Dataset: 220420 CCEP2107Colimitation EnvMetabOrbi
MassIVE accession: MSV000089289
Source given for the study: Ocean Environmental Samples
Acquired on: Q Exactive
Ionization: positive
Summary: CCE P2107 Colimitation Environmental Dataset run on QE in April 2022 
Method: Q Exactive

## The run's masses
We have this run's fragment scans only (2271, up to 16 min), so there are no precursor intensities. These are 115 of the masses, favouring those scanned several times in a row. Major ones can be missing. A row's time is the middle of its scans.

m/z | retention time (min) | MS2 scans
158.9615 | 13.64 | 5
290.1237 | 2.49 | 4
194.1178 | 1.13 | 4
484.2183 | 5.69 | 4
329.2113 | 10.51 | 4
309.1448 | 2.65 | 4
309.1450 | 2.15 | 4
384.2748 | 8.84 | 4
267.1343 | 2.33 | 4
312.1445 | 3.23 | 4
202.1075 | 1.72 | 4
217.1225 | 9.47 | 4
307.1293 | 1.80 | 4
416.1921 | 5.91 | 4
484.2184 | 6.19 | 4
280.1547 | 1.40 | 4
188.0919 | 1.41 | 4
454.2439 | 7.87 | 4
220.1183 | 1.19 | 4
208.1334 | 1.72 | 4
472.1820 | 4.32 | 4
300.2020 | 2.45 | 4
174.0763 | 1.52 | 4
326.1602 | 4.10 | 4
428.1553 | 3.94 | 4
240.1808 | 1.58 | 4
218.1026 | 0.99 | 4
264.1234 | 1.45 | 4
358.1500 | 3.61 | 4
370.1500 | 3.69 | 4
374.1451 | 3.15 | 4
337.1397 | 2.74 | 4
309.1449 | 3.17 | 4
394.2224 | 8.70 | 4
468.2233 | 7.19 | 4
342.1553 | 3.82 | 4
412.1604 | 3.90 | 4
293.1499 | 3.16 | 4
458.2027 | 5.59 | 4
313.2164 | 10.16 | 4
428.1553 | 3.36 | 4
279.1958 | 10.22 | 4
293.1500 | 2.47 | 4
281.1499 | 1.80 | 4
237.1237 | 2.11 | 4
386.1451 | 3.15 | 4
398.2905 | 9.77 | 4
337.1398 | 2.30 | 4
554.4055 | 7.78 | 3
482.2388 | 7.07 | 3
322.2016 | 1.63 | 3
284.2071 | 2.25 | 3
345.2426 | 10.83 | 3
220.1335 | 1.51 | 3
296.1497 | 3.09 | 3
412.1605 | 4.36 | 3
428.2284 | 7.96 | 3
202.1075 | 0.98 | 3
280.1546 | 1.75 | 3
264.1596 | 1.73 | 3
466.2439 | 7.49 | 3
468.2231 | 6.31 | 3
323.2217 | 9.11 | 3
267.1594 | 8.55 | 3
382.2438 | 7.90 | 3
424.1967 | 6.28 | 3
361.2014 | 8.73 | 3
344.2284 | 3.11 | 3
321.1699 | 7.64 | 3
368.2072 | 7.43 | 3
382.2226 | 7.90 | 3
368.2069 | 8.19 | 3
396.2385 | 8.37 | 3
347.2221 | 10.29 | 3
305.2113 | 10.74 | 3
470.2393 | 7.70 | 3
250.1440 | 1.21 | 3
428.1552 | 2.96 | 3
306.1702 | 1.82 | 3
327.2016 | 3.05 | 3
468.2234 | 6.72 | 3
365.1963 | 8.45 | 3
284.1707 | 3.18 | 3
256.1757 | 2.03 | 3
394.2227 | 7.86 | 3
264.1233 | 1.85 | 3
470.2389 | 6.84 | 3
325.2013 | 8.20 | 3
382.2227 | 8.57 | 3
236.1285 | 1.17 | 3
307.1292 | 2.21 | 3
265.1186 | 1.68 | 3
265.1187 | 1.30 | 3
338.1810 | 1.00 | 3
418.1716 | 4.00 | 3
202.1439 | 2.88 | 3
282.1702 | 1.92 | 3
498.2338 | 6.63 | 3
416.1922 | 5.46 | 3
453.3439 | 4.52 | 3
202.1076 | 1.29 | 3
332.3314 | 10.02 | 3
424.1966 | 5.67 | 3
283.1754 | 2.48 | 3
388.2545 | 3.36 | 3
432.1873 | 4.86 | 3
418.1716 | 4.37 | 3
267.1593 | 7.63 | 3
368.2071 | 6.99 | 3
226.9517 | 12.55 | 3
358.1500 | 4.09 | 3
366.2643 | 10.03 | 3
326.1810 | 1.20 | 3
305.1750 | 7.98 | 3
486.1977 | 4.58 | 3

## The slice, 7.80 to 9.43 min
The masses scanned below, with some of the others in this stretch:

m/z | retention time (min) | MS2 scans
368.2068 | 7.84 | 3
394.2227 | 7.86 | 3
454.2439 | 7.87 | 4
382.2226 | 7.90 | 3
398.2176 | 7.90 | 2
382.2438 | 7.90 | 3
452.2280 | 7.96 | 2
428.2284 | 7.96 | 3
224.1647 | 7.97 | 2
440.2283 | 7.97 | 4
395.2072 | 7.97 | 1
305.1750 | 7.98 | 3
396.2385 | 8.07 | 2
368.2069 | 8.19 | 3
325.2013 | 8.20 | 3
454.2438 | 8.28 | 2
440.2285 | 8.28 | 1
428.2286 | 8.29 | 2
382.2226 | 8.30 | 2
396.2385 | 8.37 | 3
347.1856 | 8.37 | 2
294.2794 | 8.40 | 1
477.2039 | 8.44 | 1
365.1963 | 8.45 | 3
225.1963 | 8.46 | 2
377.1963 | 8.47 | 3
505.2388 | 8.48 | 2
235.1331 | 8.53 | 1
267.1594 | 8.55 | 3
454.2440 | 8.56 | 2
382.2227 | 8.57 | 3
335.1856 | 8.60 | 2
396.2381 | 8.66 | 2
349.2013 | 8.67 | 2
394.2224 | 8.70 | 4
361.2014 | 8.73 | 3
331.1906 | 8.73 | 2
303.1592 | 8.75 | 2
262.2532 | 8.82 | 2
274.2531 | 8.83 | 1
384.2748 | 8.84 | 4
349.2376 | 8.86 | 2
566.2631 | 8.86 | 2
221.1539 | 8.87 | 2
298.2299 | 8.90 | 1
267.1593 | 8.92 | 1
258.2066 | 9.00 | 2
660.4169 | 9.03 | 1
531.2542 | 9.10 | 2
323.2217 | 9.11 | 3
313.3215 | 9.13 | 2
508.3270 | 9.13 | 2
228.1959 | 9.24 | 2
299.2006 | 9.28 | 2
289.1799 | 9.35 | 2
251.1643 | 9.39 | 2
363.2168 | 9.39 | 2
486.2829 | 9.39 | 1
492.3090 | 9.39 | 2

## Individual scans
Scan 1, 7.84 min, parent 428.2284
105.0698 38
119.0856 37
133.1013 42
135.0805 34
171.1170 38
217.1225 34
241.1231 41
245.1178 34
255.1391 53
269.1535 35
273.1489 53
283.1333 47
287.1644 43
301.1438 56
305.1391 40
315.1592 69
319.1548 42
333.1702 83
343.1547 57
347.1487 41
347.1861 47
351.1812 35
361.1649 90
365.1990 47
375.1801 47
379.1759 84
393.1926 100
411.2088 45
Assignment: Ion C21H34NO8+, likely [M+NH4]+ of C21H30O8; structure open.
Peak formulas, by exact mass: 105.0698 = C8H9+; 119.0856 = C9H11+; 133.1013 = C10H13+; 135.0805 = C9H11O+; 171.1170 = C13H15+; 217.1225 = C14H17O2+; 269.1535 = C18H21O2+; 283.1333 = C18H19O3+; 287.1644 = C18H23O3+; 301.1438 = C18H21O4+; 315.1592 = C19H23O4+; 319.1548 = C18H23O5+; 333.1702 = C19H25O5+; 343.1547 = C20H23O5+; 347.1487 = C19H23O6+; 347.1861 = C20H27O5+; 351.1812 = C19H27O6+ loss of C2H7NO2; 361.1649 = C20H25O6+; 375.1801 = C21H27O6+ loss of 2 H2O + NH3; 379.1759 = C20H27O7+

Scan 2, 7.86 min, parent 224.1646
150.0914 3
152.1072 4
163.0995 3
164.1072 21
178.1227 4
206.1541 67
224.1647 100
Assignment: Ion C13H22NO2+, likely [M+H]+ of C13H21NO2; structure open.
Peak formulas, by exact mass: 150.0914 = C9H12NO+ loss of C4H10O; 152.1072 = C9H14NO+ loss of C4H8O; 164.1072 = C10H14NO+ loss of C3H8O; 178.1227 = C11H16NO+ loss of C2H6O; 206.1541 = C13H20NO+ loss of H2O; 224.1647 = C13H22NO2+ (precursor)

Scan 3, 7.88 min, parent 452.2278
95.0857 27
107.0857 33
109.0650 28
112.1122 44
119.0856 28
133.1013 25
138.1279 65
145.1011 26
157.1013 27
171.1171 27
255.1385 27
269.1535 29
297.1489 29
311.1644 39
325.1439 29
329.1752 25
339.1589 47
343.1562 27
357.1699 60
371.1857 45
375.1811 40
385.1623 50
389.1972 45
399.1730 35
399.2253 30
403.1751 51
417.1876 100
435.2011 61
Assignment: Ion formula C23H34NO8+; adduct and structure open.
Peak formulas, by exact mass: 95.0857 = C7H11+; 107.0857 = C8H11+; 109.0650 = C7H9O+; 119.0856 = C9H11+; 133.1013 = C10H13+; 145.1011 = C11H13+; 157.1013 = C12H13+; 171.1171 = C13H15+; 255.1385 = C17H19O2+ loss of C6H15NO6; 269.1535 = C18H21O2+ loss of C5H13NO6; 311.1644 = C20H23O3+; 325.1439 = C20H21O4+; 329.1752 = C20H25O4+ loss of C3H9NO4; 339.1589 = C21H23O4+; 357.1699 = C21H25O5+; 371.1857 = C22H27O5+; 375.1811 = C21H27O6+ loss of C2H7NO2; 389.1972 = C22H29O6+ loss of CH5NO2; 399.2253 = C20H33NO7+•; 403.1751 = C22H27O7+; 435.2011 = C23H31O8+ loss of NH3

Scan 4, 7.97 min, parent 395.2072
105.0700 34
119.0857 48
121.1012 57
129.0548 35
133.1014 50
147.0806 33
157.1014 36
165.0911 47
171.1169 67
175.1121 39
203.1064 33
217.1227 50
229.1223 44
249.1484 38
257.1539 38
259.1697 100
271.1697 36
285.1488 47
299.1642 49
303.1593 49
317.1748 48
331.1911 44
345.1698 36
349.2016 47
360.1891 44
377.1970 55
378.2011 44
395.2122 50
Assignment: Best ion formula, uncertain: C21H31O7+.
Peak formulas, by exact mass: 105.0700 = C8H9+; 119.0857 = C9H11+; 121.1012 = C9H13+; 129.0548 = C6H9O3+; 133.1014 = C10H13+; 147.0806 = C10H11O+; 157.1014 = C12H13+; 165.0911 = C10H13O2+; 171.1169 = C13H15+; 175.1121 = C12H15O+; 203.1064 = C13H15O2+ loss of C8H16O5; 217.1227 = C14H17O2+ loss of C7H14O5; 229.1223 = C15H17O2+ loss of C6H14O5; 249.1484 = C15H21O3+ loss of C6H10O4; 257.1539 = C17H21O2+ loss of C4H10O5; 259.1697 = C17H23O2+ loss of C4H8O5; 271.1697 = C18H23O2+ loss of C3H8O5; 285.1488 = C18H21O3+; 299.1642 = C19H23O3+; 303.1593 = C18H23O4+ loss of C3H8O3; 317.1748 = C19H25O4+ loss of C2H6O3; 331.1911 = C20H27O4+ loss of CH2O2 + H2O; 345.1698 = C20H25O5+; 349.2016 = C20H29O5+ loss of CH2O2; 377.1970 = C21H29O6+ loss of H2O

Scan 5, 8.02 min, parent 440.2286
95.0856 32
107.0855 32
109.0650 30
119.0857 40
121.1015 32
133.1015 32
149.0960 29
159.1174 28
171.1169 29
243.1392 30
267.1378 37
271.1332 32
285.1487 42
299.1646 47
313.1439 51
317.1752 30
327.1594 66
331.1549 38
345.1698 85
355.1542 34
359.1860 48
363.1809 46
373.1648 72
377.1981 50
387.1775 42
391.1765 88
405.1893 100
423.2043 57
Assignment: Ion formula C22H34NO8+; adduct and structure open.
Peak formulas, by exact mass: 95.0856 = C7H11+; 107.0855 = C8H11+; 109.0650 = C7H9O+; 119.0857 = C9H11+; 121.1015 = C9H13+; 133.1015 = C10H13+; 149.0960 = C10H13O+; 159.1174 = C12H15+; 171.1169 = C13H15+; 243.1392 = C16H19O2+ loss of C6H15NO6; 299.1646 = C19H23O3+; 313.1439 = C19H21O4+; 317.1752 = C19H25O4+ loss of C3H9NO4; 327.1594 = C20H23O4+; 331.1549 = C19H23O5+; 345.1698 = C20H25O5+; 355.1542 = C21H23O5+; 359.1860 = C21H27O5+; 363.1809 = C20H27O6+ loss of C2H7NO2; 373.1648 = C21H25O6+; 391.1765 = C21H27O7+

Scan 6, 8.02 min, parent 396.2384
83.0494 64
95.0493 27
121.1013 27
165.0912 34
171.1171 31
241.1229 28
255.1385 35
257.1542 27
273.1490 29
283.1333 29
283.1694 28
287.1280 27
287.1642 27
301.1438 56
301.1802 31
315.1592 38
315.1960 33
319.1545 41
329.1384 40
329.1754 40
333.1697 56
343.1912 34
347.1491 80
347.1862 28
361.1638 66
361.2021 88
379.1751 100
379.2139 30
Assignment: Ion C21H34NO6+, likely [M+NH4]+ of C21H30O6; structure open.
Peak formulas, by exact mass: 83.0494 = C5H7O+; 95.0493 = C6H7O+; 121.1013 = C9H13+; 165.0912 = C10H13O2+; 171.1171 = C13H15+; 283.1333 = C18H19O3+; 283.1694 = C19H23O2+; 287.1642 = C18H23O3+; 301.1438 = C18H21O4+; 301.1802 = C19H25O3+; 315.1592 = C19H23O4+; 315.1960 = C20H27O3+; 319.1545 = C18H23O5+; 329.1754 = C20H25O4+; 333.1697 = C19H25O5+; 343.1912 = C21H27O4+ loss of 2 H2O + NH3; 347.1862 = C20H27O5+; 361.2021 = C21H29O5+ loss of H2O + NH3

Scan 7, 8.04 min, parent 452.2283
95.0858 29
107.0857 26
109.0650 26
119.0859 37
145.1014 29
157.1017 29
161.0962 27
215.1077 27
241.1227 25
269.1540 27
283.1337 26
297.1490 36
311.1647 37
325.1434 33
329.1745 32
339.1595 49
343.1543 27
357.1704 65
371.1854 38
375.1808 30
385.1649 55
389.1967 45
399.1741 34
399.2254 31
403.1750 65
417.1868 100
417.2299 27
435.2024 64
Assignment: Ion formula C23H34NO8+; adduct and structure open.
Peak formulas, by exact mass: 95.0858 = C7H11+; 107.0857 = C8H11+; 109.0650 = C7H9O+; 119.0859 = C9H11+; 145.1014 = C11H13+; 157.1017 = C12H13+; 161.0962 = C11H13O+; 215.1077 = C14H15O2+; 241.1227 = C16H17O2+; 269.1540 = C18H21O2+ loss of C5H13NO6; 311.1647 = C20H23O3+; 325.1434 = C20H21O4+; 329.1745 = C20H25O4+ loss of C3H9NO4; 339.1595 = C21H23O4+; 343.1543 = C20H23O5+; 357.1704 = C21H25O5+; 371.1854 = C22H27O5+; 375.1808 = C21H27O6+ loss of C2H7NO2; 385.1649 = C22H25O6+; 389.1967 = C22H29O6+ loss of CH5NO2; 399.2254 = C20H33NO7+•; 403.1750 = C22H27O7+; 435.2024 = C23H31O8+ loss of NH3

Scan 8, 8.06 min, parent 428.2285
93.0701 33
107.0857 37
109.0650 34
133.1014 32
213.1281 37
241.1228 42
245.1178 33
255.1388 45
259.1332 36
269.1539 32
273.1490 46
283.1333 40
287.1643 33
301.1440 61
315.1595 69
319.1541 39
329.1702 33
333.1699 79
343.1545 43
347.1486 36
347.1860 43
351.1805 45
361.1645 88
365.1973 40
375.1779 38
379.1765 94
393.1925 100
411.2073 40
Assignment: Ion C21H34NO8+, likely [M+NH4]+ of C21H30O8; structure open.
Peak formulas, by exact mass: 93.0701 = C7H9+; 107.0857 = C8H11+; 109.0650 = C7H9O+; 133.1014 = C10H13+; 213.1281 = C15H17O+; 269.1539 = C18H21O2+; 283.1333 = C18H19O3+; 287.1643 = C18H23O3+; 301.1440 = C18H21O4+; 315.1595 = C19H23O4+; 319.1541 = C18H23O5+; 333.1699 = C19H25O5+; 343.1545 = C20H23O5+; 347.1486 = C19H23O6+; 347.1860 = C20H27O5+; 351.1805 = C19H27O6+ loss of C2H7NO2; 361.1645 = C20H25O6+; 365.1973 = C20H29O6+ loss of CH5NO2; 379.1765 = C20H27O7+

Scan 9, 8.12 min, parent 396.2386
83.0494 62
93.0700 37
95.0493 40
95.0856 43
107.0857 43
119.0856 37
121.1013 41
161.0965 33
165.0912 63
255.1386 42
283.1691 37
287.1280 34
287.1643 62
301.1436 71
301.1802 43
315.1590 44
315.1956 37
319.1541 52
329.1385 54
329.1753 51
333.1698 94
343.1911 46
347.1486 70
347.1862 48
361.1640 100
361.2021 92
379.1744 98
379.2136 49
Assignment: Ion C21H34NO6+, likely [M+NH4]+ of C21H30O6; structure open.
Peak formulas, by exact mass: 83.0494 = C5H7O+; 93.0700 = C7H9+; 95.0493 = C6H7O+; 95.0856 = C7H11+; 107.0857 = C8H11+; 119.0856 = C9H11+; 121.1013 = C9H13+; 161.0965 = C11H13O+; 165.0912 = C10H13O2+; 283.1691 = C19H23O2+; 287.1643 = C18H23O3+; 301.1436 = C18H21O4+; 301.1802 = C19H25O3+; 315.1590 = C19H23O4+; 315.1956 = C20H27O3+; 319.1541 = C18H23O5+; 329.1753 = C20H25O4+; 333.1698 = C19H25O5+; 343.1911 = C21H27O4+ loss of 2 H2O + NH3; 347.1862 = C20H27O5+; 361.2021 = C21H29O5+ loss of H2O + NH3

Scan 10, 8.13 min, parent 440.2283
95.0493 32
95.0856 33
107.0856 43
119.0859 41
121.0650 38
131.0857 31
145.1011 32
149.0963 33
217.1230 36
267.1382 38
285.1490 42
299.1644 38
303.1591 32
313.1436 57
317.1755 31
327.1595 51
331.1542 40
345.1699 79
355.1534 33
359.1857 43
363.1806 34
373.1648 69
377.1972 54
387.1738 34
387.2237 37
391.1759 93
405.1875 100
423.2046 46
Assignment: Ion C22H34NO8+, likely [M+NH4]+ of C22H30O8; structure open.
Peak formulas, by exact mass: 95.0493 = C6H7O+; 95.0856 = C7H11+; 107.0856 = C8H11+; 119.0859 = C9H11+; 121.0650 = C8H9O+; 131.0857 = C10H11+; 145.1011 = C11H13+; 149.0963 = C10H13O+; 217.1230 = C14H17O2+; 299.1644 = C19H23O3+; 303.1591 = C18H23O4+ loss of C4H11NO4; 313.1436 = C19H21O4+; 317.1755 = C19H25O4+ loss of C3H9NO4; 327.1595 = C20H23O4+; 331.1542 = C19H23O5+; 345.1699 = C20H25O5+; 359.1857 = C21H27O5+; 363.1806 = C20H27O6+ loss of C2H7NO2; 373.1648 = C21H25O6+; 377.1972 = C21H29O6+ loss of CH5NO2; 391.1759 = C21H27O7+

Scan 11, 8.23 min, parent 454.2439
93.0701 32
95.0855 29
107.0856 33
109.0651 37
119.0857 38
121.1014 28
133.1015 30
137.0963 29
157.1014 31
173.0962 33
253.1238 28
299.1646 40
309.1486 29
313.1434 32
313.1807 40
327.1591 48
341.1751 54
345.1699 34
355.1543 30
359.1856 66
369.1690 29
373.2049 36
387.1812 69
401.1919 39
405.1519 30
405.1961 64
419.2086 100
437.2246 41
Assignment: Ion C23H36NO8+, likely [M+NH4]+ of C23H32O8; structure open.
Peak formulas, by exact mass: 93.0701 = C7H9+; 95.0855 = C7H11+; 107.0856 = C8H11+; 109.0651 = C7H9O+; 119.0857 = C9H11+; 121.1014 = C9H13+; 133.1015 = C10H13+; 137.0963 = C9H13O+; 157.1014 = C12H13+; 173.0962 = C12H13O+; 309.1486 = C20H21O3+; 313.1807 = C20H25O3+; 327.1591 = C20H23O4+; 341.1751 = C21H25O4+; 345.1699 = C20H25O5+; 355.1543 = C21H23O5+; 359.1856 = C21H27O5+; 369.1690 = C22H25O5+; 387.1812 = C22H27O6+

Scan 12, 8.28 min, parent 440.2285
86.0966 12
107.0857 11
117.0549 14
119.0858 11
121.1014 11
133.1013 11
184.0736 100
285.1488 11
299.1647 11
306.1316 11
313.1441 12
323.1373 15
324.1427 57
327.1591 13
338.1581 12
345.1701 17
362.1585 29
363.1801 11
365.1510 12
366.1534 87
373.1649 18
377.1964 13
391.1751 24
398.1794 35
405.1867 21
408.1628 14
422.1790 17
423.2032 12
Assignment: Precursor loses NH3 to 423.2032. By mass alone: 133.1013 C10H13+, 121.1014 C9H13+, 119.0858 C9H11+, 117.0549 C5H9O3+, 107.0857 C8H11+, 86.0966 C5H12N+. Formula: undetermined. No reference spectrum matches.

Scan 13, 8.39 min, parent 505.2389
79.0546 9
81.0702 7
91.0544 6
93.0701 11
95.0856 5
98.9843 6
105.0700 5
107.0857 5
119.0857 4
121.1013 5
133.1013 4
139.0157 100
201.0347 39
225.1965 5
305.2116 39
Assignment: By mass alone: 121.1013 C9H13+, 107.0857 C8H11+, 105.0700 C8H9+, 95.0856 C7H11+, 93.0701 C7H9+, 91.0544 C7H7+, 81.0702 C6H9+, 79.0546 C6H7+. Formula: undetermined. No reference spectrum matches.

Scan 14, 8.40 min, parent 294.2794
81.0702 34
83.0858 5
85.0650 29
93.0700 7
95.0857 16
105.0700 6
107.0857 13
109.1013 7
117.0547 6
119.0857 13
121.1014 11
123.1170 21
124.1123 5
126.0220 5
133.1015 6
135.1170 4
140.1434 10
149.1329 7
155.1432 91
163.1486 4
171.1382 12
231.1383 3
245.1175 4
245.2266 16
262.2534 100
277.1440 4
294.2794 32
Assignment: Ion C19H36NO+, likely [M+H]+ of C19H35NO; structure open.
Peak formulas, by exact mass: 81.0702 = C6H9+; 83.0858 = C6H11+; 85.0650 = C5H9O+; 93.0700 = C7H9+; 95.0857 = C7H11+ loss of C12H25NO; 105.0700 = C8H9+; 107.0857 = C8H11+ loss of C11H25NO; 109.1013 = C8H13+ loss of C11H23NO; 119.0857 = C9H11+; 121.1014 = C9H13+ loss of C10H23NO; 123.1170 = C9H15+ loss of C10H21NO; 124.1123 = C8H14N+ loss of C11H22O; 133.1015 = C10H13+; 135.1170 = C10H15+ loss of C9H21NO; 140.1434 = C9H18N+ loss of C10H18O; 149.1329 = C11H17+ loss of C8H19NO; 155.1432 = C10H19O+ loss of C9H17N; 245.2266 = C18H29+; 262.2534 = C18H32N+ loss of CH4O; 294.2794 = C19H36NO+ (precursor)

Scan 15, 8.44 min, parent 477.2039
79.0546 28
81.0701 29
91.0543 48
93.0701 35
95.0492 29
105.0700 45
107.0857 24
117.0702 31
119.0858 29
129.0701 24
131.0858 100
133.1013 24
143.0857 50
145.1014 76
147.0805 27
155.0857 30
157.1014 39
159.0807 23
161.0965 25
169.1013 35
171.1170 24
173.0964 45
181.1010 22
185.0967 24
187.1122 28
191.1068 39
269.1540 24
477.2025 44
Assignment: By mass alone: 171.1170 C13H15+, 169.1013 C13H13+, 157.1014 C12H13+, 155.0857 C12H11+, 145.1014 C11H13+, 143.0857 C11H11+, 133.1013 C10H13+, 131.0858 C10H11+, 129.0701 C10H9+, 119.0858 C9H11+, 117.0702 C9H9+, 107.0857 C8H11+, 105.0700 C8H9+, 95.0492 C6H7O+, 93.0701 C7H9+, 91.0543 C7H7+, 81.0701 C6H9+, 79.0546 C6H7+. Commonly read as 91.0543 (benzyl or tropylium), though other structures fit. Ranked ion formulas (unconfirmed): C25H34O7P+, score 0.39. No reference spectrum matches.

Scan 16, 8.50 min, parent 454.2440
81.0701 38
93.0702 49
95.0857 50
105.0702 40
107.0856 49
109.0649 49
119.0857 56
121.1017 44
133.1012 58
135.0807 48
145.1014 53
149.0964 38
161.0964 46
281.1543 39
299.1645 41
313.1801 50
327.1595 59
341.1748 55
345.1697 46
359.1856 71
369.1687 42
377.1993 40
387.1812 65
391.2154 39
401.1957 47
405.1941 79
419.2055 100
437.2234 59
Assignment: Ion C23H36NO8+, likely [M+NH4]+ of C23H32O8; structure open. Likely class: Prenol lipids.
Peak formulas, by exact mass: 81.0701 = C6H9+; 93.0702 = C7H9+; 95.0857 = C7H11+; 105.0702 = C8H9+; 107.0856 = C8H11+; 109.0649 = C7H9O+; 119.0857 = C9H11+; 121.1017 = C9H13+; 133.1012 = C10H13+; 135.0807 = C9H11O+; 145.1014 = C11H13+; 149.0964 = C10H13O+; 161.0964 = C11H13O+; 313.1801 = C20H25O3+; 327.1595 = C20H23O4+; 341.1748 = C21H25O4+; 345.1697 = C20H25O5+; 359.1856 = C21H27O5+; 387.1812 = C22H27O6+; 401.1957 = C23H29O6+ loss of 2 H2O + NH3

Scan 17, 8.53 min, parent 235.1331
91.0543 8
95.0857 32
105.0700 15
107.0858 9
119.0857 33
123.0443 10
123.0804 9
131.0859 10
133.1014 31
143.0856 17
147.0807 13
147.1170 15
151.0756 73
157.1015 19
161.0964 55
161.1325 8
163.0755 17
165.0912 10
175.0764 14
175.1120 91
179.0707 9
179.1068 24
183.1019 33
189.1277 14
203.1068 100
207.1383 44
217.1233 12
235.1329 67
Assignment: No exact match. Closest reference: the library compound, COC(=O)C1=CC(O)C23OC1CC2(C)CCC(C(C)C)O3 ([M+H-2H2O]+ 261.1485), shifted by -26.0157 (-C2H2). Ion formula C14H19O3+. Treat the relationship as a lead only.
Peak formulas, by exact mass: 91.0543 = C7H7+ loss of C7H12O3; 95.0857 = C7H11+ loss of C7H8O3; 105.0700 = C8H9+ loss of C6H10O3; 107.0858 = C8H11+ loss of C6H8O3; 119.0857 = C9H11+ loss of C5H8O3; 123.0443 = C7H7O2+ loss of C7H12O; 131.0859 = C10H11+ loss of C4H8O3; 133.1014 = C10H13+ loss of C4H6O3; 143.0856 = C11H11+ loss of C3H8O3; 147.0807 = C10H11O+ loss of C4H8O2; 147.1170 = C11H15+ loss of C3H4O3; 151.0756 = C9H11O2+ loss of C5H8O; 157.1015 = C12H13+ loss of C2H6O3; 161.0964 = C11H13O+ loss of C3H6O2; 163.0755 = C10H11O2+ loss of C4H8O; 165.0912 = C10H13O2+ loss of C4H6O; 175.1120 = C12H15O+ loss of C2H4O2; 179.0707 = C10H11O3+ loss of C4H8; 203.1068 = C13H15O2+ loss of CH4O; 207.1383 = C13H19O2+ loss of CO; 217.1233 = C14H17O2+ loss of H2O; 235.1329 = C14H19O3+ (precursor)

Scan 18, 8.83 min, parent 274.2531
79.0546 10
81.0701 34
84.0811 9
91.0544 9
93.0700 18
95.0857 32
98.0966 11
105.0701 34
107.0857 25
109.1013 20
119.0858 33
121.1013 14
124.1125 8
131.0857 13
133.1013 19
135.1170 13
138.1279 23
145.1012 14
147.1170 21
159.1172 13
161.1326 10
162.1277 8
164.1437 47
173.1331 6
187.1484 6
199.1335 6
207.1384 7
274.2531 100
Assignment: Ion C19H32N+, likely [M+H]+ of C19H31N; structure open.
Peak formulas, by exact mass: 79.0546 = C6H7+ loss of C13H25N; 81.0701 = C6H9+ loss of C13H23N; 84.0811 = C5H10N+ loss of C14H22; 91.0544 = C7H7+ loss of C12H25N; 93.0700 = C7H9+ loss of C12H23N; 95.0857 = C7H11+ loss of C12H21N; 98.0966 = C6H12N+ loss of C13H20; 105.0701 = C8H9+ loss of C11H23N; 107.0857 = C8H11+ loss of C11H21N; 109.1013 = C8H13+ loss of C11H19N; 119.0858 = C9H11+ loss of C10H21N; 121.1013 = C9H13+ loss of C10H19N; 124.1125 = C8H14N+ loss of C11H18; 131.0857 = C10H11+ loss of C9H21N; 133.1013 = C10H13+ loss of C9H19N; 135.1170 = C10H15+ loss of C9H17N; 138.1279 = C9H16N+ loss of C10H16; 145.1012 = C11H13+ loss of C8H19N; 147.1170 = C11H15+ loss of C8H17N; 159.1172 = C12H15+ loss of C7H17N; 161.1326 = C12H17+ loss of C7H15N; 162.1277 = C11H16N+ loss of C8H16; 164.1437 = C11H18N+ loss of C8H14; 173.1331 = C13H17+ loss of C6H15N; 187.1484 = C14H19+ loss of C5H13N; 274.2531 = C19H32N+ (precursor)

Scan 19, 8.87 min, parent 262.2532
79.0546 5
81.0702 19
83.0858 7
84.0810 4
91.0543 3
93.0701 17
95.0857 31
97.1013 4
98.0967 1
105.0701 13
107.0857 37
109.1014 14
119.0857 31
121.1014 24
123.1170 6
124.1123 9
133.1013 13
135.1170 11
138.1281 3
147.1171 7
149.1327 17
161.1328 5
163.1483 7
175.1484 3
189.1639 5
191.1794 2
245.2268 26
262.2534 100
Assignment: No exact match. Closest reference: FA 18:2 ([M+H-H2O]+ 263.2369), shifted by -0.9840 (+HN -O). That gives C18H32N+. Reads as O replaced by NH (such as acid to amide). The scaffold is a hypothesis.
Peak formulas, by exact mass: 79.0546 = C6H7+ loss of C12H25N; 81.0702 = C6H9+ loss of C12H23N; 83.0858 = C6H11+ loss of C12H21N; 84.0810 = C5H10N+ loss of C13H22; 91.0543 = C7H7+ loss of C11H25N; 93.0701 = C7H9+ loss of C11H23N; 95.0857 = C7H11+ loss of C11H21N; 97.1013 = C7H13+ loss of C11H19N; 98.0967 = C6H12N+ loss of C12H20; 105.0701 = C8H9+ loss of C10H23N; 107.0857 = C8H11+ loss of C10H21N; 109.1014 = C8H13+ loss of C10H19N; 119.0857 = C9H11+ loss of C9H21N; 121.1014 = C9H13+ loss of C9H19N; 123.1170 = C9H15+ loss of C9H17N; 124.1123 = C8H14N+ loss of C10H18; 133.1013 = C10H13+ loss of C8H19N; 135.1170 = C10H15+ loss of C8H17N; 147.1171 = C11H15+ loss of C7H17N; 149.1327 = C11H17+ loss of C7H15N; 161.1328 = C12H17+ loss of C6H15N; 163.1483 = C12H19+ loss of C6H13N; 175.1484 = C13H19+ loss of C5H13N; 189.1639 = C14H21+ loss of C4H11N; 191.1794 = C14H23+ loss of C4H9N; 245.2268 = C18H29+ loss of NH3; 262.2534 = C18H32N+ (precursor)

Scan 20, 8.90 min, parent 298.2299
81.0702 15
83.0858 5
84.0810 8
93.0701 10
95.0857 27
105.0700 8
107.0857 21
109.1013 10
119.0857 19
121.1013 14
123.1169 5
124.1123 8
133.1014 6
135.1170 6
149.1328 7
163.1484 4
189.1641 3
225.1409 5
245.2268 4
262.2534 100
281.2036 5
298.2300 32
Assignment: Ion C18H33ClN+, likely [M+H]+ of C18H32ClN; structure open.
Peak formulas, by exact mass: 81.0702 = C6H9+; 83.0858 = C6H11+; 84.0810 = C5H10N+; 93.0701 = C7H9+; 95.0857 = C7H11+; 105.0700 = C8H9+; 107.0857 = C8H11+ loss of C10H22ClN; 109.1013 = C8H13+ loss of C10H20ClN; 119.0857 = C9H11+; 121.1013 = C9H13+ loss of C9H20ClN; 123.1169 = C9H15+ loss of C9H18ClN; 124.1123 = C8H14N+ loss of C10H19Cl; 133.1014 = C10H13+; 135.1170 = C10H15+ loss of C8H18ClN; 149.1328 = C11H17+ loss of C7H16ClN; 163.1484 = C12H19+ loss of C6H14ClN; 225.1409 = C14H22Cl+ loss of C4H11N; 262.2534 = C18H32N+ loss of HCl; 281.2036 = C18H30Cl+ loss of NH3; 298.2300 = C18H33ClN+ (precursor)

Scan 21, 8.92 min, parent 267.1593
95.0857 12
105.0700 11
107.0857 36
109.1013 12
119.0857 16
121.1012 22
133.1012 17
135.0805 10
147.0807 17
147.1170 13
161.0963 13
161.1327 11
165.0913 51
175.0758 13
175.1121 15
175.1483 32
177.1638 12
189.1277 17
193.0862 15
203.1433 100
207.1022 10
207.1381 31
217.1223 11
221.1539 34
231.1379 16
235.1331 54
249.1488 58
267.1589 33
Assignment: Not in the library, but it fragments like Terrecyclic Acid (C=C1C(=O)CC2C3CCC(C(=O)O)C12CC3(C)C) offset by +18.0106 = +H2O. That gives C15H23O4+. The formula is firmer than the structure.
Peak formulas, by exact mass: 95.0857 = C7H11+ loss of C8H12O4; 105.0700 = C8H9+ loss of C7H14O4; 107.0857 = C8H11+ loss of C7H12O4; 119.0857 = C9H11+ loss of C6H12O4; 121.1012 = C9H13+ loss of C6H10O4; 133.1012 = C10H13+ loss of C5H10O4; 147.0807 = C10H11O+ loss of C5H12O3; 147.1170 = C11H15+ loss of C4H8O4; 161.0963 = C11H13O+ loss of C4H10O3; 161.1327 = C12H17+ loss of C3H6O4; 165.0913 = C10H13O2+ loss of C5H10O2; 175.1121 = C12H15O+ loss of C3H8O3; 175.1483 = C13H19+ loss of C2H4O4; 189.1277 = C13H17O+ loss of C2H6O3; 193.0862 = C11H13O3+ loss of C4H10O; 203.1433 = C14H19O+ loss of CH2O2 + H2O; 207.1381 = C13H19O2+ loss of C2H4O2; 221.1539 = C14H21O2+ loss of CH2O2; 231.1379 = C15H19O2+ loss of 2 H2O; 249.1488 = C15H21O3+ loss of H2O; 267.1589 = C15H23O4+ (precursor)

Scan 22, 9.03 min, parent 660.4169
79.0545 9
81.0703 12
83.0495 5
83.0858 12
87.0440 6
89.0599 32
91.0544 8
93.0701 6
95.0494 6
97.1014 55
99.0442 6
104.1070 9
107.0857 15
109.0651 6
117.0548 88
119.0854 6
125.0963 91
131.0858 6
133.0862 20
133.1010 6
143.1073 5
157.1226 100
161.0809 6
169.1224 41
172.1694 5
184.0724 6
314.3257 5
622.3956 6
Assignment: Ion C30H62NO14+, likely [M+NH4]+ of C30H58O14; structure open.
Peak formulas, by exact mass: 79.0545 = C6H7+; 81.0703 = C6H9+; 83.0495 = C5H7O+; 83.0858 = C6H11+; 87.0440 = C4H7O2+; 89.0599 = C4H9O2+; 91.0544 = C7H7+; 93.0701 = C7H9+; 95.0494 = C6H7O+; 97.1014 = C7H13+; 99.0442 = C5H7O2+; 107.0857 = C8H11+; 109.0651 = C7H9O+; 117.0548 = C5H9O3+; 119.0854 = C9H11+; 125.0963 = C8H13O+; 131.0858 = C10H11+; 133.0862 = C6H13O3+; 133.1010 = C10H13+; 143.1073 = C8H15O2+; 157.1226 = C9H17O2+; 161.0809 = C7H13O4+; 169.1224 = C10H17O2+; 172.1694 = C10H22NO+

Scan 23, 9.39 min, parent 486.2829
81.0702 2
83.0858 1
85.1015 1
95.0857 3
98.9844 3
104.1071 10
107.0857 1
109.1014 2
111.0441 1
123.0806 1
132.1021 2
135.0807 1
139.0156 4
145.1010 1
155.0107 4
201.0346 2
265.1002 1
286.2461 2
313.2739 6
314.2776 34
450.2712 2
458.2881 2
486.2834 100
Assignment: Ion formula C26H41NNaO6+; adduct and structure open. This ion alone may not settle the call.

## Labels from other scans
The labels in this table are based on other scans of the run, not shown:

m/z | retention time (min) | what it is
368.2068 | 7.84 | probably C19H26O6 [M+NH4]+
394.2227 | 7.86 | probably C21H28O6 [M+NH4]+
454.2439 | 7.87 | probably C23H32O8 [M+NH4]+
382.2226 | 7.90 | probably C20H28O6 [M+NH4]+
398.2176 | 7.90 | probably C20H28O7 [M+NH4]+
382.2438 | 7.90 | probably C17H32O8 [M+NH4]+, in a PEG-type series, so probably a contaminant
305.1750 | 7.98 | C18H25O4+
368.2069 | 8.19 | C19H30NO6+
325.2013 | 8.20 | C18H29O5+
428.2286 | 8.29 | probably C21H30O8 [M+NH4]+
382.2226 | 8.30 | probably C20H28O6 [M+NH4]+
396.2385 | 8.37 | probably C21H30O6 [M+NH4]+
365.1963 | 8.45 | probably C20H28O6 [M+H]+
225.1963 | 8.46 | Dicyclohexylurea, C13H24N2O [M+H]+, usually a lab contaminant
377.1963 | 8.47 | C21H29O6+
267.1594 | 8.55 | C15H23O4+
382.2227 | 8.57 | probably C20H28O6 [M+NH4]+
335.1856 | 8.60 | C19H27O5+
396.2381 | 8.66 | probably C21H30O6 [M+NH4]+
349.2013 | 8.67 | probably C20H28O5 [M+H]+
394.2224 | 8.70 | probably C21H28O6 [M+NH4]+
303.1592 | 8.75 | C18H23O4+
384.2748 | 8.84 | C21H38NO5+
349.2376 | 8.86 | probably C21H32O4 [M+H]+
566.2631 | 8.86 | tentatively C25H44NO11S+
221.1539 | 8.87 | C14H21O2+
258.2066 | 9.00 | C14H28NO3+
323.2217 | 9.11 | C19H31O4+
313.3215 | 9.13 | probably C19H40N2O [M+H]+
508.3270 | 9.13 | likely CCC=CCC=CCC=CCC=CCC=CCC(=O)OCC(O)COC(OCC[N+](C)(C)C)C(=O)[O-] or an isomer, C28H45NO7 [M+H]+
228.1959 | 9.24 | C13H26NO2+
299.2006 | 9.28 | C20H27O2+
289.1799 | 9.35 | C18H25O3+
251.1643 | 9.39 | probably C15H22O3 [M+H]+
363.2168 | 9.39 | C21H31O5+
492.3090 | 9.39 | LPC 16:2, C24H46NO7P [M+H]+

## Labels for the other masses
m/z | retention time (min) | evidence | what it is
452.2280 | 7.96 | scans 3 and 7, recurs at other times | C23H34NO8+ (perhaps background, or a peak's tail)
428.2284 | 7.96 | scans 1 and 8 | probably C21H30O8 [M+NH4]+
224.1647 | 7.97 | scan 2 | probably C13H21NO2 [M+H]+
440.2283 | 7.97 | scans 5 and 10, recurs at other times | probably C22H30O8 [M+NH4]+ (perhaps background, or a peak's tail)
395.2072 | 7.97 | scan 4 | tentatively C21H31O7+
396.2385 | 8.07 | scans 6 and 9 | probably C21H30O6 [M+NH4]+
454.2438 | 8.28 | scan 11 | probably C23H32O8 [M+NH4]+
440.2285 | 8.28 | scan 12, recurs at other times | unknown (perhaps background, or a peak's tail)
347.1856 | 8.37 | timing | probably [M+H-H2O]+ of the molecule that gives 365.1963 (C20H28O6)
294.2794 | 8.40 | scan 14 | probably C19H35NO [M+H]+
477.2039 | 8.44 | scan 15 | unknown
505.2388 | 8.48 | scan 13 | unknown
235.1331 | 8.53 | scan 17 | C14H19O3+
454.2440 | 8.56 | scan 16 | probably C23H32O8 [M+NH4]+
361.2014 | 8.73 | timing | probably [M+H-H2O]+ of the molecule that gives 396.2381 (C21H30O6)
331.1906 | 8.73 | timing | probably [M+H-H2O]+ of the molecule that gives 349.2013 (C20H28O5)
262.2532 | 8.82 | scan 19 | C18H32N+
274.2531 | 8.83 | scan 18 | probably C19H31N [M+H]+
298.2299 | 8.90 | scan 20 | probably C18H32ClN [M+H]+
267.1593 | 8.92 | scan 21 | C15H23O4+
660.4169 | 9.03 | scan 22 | probably C30H58O14 [M+NH4]+
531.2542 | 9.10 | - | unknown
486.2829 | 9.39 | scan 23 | probably C26H41NNaO6+

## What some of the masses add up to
- At 8.45 min, 2 masses probably come from one molecule, C20H28O6: 365.1963 [M+H]+ and 347.1856 [M+H-H2O]+.
- At 8.66 min, 2 masses probably come from one molecule, C21H30O6: 396.2381 [M+NH4]+ and 361.2014 [M+H-H2O]+.
- At 8.67 min, 2 masses probably come from one molecule, C20H28O5: 349.2013 [M+H]+ and 331.1906 [M+H-H2O]+.